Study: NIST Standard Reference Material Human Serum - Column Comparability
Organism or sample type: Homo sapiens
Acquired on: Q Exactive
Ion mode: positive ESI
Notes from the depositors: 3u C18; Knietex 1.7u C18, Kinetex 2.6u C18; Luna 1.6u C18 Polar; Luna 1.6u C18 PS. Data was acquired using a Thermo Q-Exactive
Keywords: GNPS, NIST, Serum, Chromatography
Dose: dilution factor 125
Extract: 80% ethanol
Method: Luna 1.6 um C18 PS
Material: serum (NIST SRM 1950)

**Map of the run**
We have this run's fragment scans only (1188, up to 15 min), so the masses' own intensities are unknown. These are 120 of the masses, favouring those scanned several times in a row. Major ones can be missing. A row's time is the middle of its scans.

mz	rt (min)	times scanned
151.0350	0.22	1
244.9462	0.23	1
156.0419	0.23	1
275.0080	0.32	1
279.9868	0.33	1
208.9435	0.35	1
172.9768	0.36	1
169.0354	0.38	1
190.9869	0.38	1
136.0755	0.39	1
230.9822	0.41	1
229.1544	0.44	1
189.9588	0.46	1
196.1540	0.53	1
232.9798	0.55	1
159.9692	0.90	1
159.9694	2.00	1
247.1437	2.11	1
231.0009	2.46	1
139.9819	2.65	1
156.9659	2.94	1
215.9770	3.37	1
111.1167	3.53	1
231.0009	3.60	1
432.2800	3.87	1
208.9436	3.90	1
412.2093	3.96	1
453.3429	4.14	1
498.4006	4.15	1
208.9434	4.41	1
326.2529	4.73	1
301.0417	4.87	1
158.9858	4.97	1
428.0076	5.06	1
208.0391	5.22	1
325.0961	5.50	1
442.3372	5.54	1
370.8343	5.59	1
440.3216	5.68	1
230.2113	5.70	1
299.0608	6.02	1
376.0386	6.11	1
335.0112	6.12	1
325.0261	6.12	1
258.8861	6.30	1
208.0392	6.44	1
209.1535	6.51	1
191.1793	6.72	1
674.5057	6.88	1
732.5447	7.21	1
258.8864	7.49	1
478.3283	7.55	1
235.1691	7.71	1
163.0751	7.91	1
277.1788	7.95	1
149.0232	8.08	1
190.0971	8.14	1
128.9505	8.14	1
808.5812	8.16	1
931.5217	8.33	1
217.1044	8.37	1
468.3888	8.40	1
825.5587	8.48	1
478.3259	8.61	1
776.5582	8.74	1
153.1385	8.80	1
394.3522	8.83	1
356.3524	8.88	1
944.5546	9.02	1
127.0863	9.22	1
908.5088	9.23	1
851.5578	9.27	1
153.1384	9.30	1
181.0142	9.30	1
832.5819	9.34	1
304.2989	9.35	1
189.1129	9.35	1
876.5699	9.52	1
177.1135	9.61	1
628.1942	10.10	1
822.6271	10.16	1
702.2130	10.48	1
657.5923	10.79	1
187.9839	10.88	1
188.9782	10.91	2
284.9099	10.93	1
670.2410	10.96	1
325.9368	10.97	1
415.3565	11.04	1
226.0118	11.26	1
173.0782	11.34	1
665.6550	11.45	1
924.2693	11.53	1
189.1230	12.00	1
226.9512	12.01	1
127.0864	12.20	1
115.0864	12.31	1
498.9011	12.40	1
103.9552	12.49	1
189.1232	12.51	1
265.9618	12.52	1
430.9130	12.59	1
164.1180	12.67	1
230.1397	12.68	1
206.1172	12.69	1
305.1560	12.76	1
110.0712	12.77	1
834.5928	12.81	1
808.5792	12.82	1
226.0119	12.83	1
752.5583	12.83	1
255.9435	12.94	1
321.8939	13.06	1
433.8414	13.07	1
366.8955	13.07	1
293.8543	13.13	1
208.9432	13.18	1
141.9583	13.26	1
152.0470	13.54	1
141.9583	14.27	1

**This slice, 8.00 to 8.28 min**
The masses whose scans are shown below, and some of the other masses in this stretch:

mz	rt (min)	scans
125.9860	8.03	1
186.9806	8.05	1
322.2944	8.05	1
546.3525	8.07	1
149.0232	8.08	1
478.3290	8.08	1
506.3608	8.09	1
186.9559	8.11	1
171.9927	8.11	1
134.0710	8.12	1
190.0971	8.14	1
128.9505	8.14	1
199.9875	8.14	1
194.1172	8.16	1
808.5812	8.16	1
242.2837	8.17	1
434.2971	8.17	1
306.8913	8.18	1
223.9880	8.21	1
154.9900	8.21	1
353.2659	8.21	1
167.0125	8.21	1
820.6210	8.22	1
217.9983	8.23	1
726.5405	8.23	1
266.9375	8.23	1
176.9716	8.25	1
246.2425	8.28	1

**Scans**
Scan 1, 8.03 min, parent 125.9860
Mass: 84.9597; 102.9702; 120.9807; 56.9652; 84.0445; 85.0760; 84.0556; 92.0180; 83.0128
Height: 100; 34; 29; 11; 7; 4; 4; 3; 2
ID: Probably not a sample metabolite as such: calcium adduct ion, CaC3H4NO2+.

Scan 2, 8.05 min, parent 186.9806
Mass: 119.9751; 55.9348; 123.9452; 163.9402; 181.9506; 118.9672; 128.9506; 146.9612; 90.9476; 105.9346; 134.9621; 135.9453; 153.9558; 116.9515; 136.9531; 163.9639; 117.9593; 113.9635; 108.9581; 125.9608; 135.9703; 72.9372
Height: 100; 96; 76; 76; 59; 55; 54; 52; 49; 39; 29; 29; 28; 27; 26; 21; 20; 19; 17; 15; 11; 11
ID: Reads as inorganic or metal-containing ion.

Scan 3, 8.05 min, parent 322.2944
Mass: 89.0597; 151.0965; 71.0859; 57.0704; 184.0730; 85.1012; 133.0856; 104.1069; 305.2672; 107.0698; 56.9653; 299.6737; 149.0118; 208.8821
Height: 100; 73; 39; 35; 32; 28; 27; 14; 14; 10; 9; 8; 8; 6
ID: Neutral losses: NH3 to 305.2672. Formula: undetermined. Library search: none.

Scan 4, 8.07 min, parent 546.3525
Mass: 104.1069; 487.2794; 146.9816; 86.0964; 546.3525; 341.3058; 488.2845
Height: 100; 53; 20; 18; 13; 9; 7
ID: Likely formula C26H54NO7P ([M+Na]+, ion C26H54NNaO7P+).
Peaks:
546.3525: precursor
487.2794: C23H45NaO7P+
341.3058: C21H41O3+
146.9816: C2H5NaO4P+
104.1069: C5H14NO+
86.0964: C5H12N+

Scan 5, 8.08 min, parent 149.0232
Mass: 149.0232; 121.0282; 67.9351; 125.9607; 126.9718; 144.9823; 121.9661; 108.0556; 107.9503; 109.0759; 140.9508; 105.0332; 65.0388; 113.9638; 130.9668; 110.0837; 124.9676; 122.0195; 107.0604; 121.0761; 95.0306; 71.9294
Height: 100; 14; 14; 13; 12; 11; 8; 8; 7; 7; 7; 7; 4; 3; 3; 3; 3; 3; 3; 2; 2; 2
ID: Composition C8H5O3+; not identified further.

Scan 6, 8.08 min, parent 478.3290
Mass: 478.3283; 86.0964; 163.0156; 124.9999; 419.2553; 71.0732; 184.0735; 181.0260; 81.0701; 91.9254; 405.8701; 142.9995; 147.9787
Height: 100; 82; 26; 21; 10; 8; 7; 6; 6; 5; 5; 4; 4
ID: Likely the lipid LPC 16:0 (C24H50NO7P, [M+H-H2O]+).
Peaks:
478.3283: precursor
419.2553: C21H40O6P+
184.0735: C5H15NO4P+
181.0260: C5H10O5P+
163.0156: C5H8O4P+
147.9787: C3H3NO4P+
124.9999: C2H6O4P+
86.0964: C5H12N+
81.0701: C6H9+

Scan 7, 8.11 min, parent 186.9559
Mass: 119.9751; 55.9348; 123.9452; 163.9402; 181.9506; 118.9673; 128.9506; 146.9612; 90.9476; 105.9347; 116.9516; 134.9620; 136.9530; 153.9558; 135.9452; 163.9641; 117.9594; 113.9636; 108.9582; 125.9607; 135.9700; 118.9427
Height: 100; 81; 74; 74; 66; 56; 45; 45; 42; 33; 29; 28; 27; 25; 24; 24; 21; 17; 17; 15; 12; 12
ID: Reads as inorganic or metal-containing ion.

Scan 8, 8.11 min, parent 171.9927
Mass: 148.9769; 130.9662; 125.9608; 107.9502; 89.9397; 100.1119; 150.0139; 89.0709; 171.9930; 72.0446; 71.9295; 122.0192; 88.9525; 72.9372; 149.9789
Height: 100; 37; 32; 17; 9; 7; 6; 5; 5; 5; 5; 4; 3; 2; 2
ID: Reads as inorganic or metal-containing ion.

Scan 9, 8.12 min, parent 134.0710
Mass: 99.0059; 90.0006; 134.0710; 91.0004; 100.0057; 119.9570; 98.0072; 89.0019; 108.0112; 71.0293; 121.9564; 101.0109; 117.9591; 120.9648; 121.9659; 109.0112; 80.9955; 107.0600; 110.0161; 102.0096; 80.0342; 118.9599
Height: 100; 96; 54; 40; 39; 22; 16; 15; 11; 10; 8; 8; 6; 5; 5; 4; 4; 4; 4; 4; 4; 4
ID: Composition C7H8N3+; not identified further. A better scan would help confirm this. Some main peaks are unassigned, so the spectrum may be mixed.

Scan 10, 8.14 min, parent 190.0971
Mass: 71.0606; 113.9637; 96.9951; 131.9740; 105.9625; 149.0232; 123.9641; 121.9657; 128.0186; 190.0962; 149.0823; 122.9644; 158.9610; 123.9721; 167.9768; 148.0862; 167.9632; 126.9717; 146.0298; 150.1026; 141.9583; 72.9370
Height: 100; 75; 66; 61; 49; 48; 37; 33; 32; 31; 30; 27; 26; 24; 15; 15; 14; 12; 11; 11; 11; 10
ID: Tentative composition C10H12N3O+. A better scan would help confirm this. Some main peaks are unassigned, so the spectrum may be mixed.

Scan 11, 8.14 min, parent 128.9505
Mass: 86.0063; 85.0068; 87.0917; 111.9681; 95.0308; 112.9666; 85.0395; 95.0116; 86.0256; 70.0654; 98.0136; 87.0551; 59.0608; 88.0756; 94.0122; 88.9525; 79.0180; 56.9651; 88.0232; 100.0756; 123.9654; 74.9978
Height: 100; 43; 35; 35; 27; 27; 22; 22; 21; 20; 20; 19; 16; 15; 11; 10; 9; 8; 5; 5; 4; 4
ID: Formula: undetermined. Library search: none.

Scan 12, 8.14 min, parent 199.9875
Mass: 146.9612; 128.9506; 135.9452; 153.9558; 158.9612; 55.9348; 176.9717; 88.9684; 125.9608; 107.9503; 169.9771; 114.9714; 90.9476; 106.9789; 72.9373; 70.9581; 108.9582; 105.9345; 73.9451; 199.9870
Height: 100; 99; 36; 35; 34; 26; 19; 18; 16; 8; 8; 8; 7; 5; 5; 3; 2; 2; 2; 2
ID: Reads as inorganic or metal-containing ion.

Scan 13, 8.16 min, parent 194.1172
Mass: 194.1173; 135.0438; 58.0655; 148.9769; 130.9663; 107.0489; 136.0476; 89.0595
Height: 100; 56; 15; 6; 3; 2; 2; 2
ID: Likely formula C11H16NO2 ([M]+, ion C11H16NO2+).
Chance of each structure for C11H16NO2 [M]+:
(4-carboxyphenyl)methyl-trimethylazanium, C[N+](C)(C)Cc1ccc(C(=O)O)cc1, p=0.55
(3-carboxyphenyl)methyl-trimethylazanium, C[N+](C)(C)Cc1cccc(C(=O)O)c1, p=0.06
something else, p=0.39
Peaks:
194.1173: precursor
135.0438: C8H7O2+
107.0489: C7H7O+
58.0655: C3H8N+

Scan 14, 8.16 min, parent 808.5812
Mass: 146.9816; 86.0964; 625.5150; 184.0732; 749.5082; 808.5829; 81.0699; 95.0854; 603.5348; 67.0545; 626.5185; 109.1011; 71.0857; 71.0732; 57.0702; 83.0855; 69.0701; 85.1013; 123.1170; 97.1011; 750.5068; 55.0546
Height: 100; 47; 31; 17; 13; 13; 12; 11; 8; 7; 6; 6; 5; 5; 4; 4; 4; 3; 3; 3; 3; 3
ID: Likely formula C44H84NO8P ([M+Na]+, ion C44H84NNaO8P+).
Peaks:
808.5829: precursor
749.5082: C41H75NaO8P+
146.9816: C2H5NaO4P+
109.1011: C8H13+
95.0854: C7H11+
86.0964: C5H12N+
83.0855: C6H11+
81.0699: C6H9+
71.0857: C5H11+
69.0701: C5H9+
67.0545: C5H7+
57.0702: C4H9+

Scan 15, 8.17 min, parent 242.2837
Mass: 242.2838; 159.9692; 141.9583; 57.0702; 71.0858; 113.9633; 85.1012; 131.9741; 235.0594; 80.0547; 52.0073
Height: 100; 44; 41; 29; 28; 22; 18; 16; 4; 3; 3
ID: Composition C16H36N+; not identified further. A better scan would help confirm this.

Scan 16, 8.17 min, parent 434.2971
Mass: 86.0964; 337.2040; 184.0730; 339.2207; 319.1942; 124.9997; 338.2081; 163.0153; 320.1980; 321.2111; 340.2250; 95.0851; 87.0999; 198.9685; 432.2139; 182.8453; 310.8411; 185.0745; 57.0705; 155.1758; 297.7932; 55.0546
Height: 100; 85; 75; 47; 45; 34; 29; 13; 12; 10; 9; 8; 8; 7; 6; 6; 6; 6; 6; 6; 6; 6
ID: Formula: undetermined. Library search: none.

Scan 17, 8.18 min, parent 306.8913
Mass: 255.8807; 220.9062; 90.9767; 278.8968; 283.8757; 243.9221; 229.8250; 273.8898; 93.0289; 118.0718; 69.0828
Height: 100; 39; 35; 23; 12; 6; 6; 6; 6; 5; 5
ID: Reads as inorganic or metal-containing ion.

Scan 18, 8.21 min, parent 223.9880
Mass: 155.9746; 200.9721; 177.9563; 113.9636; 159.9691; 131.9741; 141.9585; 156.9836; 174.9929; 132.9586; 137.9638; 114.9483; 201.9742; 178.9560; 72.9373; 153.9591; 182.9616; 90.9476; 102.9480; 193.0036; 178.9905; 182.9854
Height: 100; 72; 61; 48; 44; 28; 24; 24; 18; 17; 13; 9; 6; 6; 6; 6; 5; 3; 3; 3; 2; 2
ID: Reads as inorganic or metal-containing ion.

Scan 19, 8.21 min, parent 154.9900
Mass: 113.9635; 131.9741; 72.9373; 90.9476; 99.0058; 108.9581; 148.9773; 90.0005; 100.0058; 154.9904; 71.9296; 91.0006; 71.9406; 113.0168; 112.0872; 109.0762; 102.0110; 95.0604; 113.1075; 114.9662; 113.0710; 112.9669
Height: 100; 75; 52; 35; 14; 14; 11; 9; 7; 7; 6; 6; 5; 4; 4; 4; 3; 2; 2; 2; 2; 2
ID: Reads as inorganic or metal-containing ion.

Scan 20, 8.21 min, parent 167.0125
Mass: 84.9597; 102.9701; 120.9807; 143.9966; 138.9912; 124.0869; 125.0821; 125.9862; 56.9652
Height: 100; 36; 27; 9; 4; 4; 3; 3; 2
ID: Reads as inorganic or metal-containing ion.

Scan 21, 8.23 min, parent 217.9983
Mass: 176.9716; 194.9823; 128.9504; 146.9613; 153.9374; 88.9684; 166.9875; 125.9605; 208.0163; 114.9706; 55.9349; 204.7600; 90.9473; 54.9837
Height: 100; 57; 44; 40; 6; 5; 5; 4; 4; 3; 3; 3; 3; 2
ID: Reads as inorganic or metal-containing ion.

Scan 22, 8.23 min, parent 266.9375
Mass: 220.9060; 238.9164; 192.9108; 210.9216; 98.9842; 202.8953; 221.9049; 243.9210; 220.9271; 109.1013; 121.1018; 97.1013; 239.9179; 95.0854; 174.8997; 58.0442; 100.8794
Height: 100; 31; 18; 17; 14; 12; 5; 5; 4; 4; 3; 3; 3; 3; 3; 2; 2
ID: Reads as inorganic or metal-containing ion.

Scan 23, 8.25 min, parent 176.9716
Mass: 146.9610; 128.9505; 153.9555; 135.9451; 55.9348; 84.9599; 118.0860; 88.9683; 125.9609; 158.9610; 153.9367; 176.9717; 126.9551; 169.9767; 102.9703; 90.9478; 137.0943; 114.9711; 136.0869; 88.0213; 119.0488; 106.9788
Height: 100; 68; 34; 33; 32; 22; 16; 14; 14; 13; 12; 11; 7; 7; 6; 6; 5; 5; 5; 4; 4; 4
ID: Reads as inorganic or metal-containing ion.

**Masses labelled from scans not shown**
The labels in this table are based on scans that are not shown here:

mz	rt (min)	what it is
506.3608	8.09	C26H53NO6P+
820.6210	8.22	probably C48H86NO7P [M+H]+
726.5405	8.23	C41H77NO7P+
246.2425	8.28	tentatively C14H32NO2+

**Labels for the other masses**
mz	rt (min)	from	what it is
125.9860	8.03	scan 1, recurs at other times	probably a calcium adduct ion (perhaps background, or a peak's tail)
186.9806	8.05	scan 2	probably an inorganic or metal-containing ion
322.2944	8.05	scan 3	unknown
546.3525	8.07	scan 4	probably C26H54NO7P [M+Na]+
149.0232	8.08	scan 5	probably C8H5O3+
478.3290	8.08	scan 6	likely LPC 16:0, C24H50NO7P [M+H-H2O]+
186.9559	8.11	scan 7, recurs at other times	probably an inorganic or metal-containing ion (perhaps background, or a peak's tail)
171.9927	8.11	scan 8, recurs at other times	probably an inorganic or metal-containing ion (perhaps background, or a peak's tail)
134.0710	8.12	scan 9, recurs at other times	probably C7H8N3+ (the spectrum may be mixed) (perhaps background, or a peak's tail)
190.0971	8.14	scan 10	tentatively C10H12N3O+ (the spectrum may be mixed)
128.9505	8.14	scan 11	unknown
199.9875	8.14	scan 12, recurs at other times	probably an inorganic or metal-containing ion (perhaps background, or a peak's tail)
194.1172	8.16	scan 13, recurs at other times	probably C11H16NO2 [M]+ (perhaps background, or a peak's tail)
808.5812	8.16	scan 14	probably C44H84NO8P [M+Na]+
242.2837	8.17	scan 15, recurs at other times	probably C16H36N+ (perhaps background, or a peak's tail)
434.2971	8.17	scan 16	unknown
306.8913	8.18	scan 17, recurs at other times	probably an inorganic or metal-containing ion (perhaps background, or a peak's tail)
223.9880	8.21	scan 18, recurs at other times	probably an inorganic or metal-containing ion (perhaps background, or a peak's tail)
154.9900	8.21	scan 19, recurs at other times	probably an inorganic or metal-containing ion (perhaps background, or a peak's tail)
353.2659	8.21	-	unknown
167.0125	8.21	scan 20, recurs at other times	probably an inorganic or metal-containing ion (perhaps background, or a peak's tail)
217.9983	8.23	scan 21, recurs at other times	probably an inorganic or metal-containing ion (perhaps background, or a peak's tail)
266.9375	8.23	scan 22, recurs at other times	probably an inorganic or metal-containing ion (perhaps background, or a peak's tail)
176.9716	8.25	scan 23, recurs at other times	probably an inorganic or metal-containing ion (perhaps background, or a peak's tail)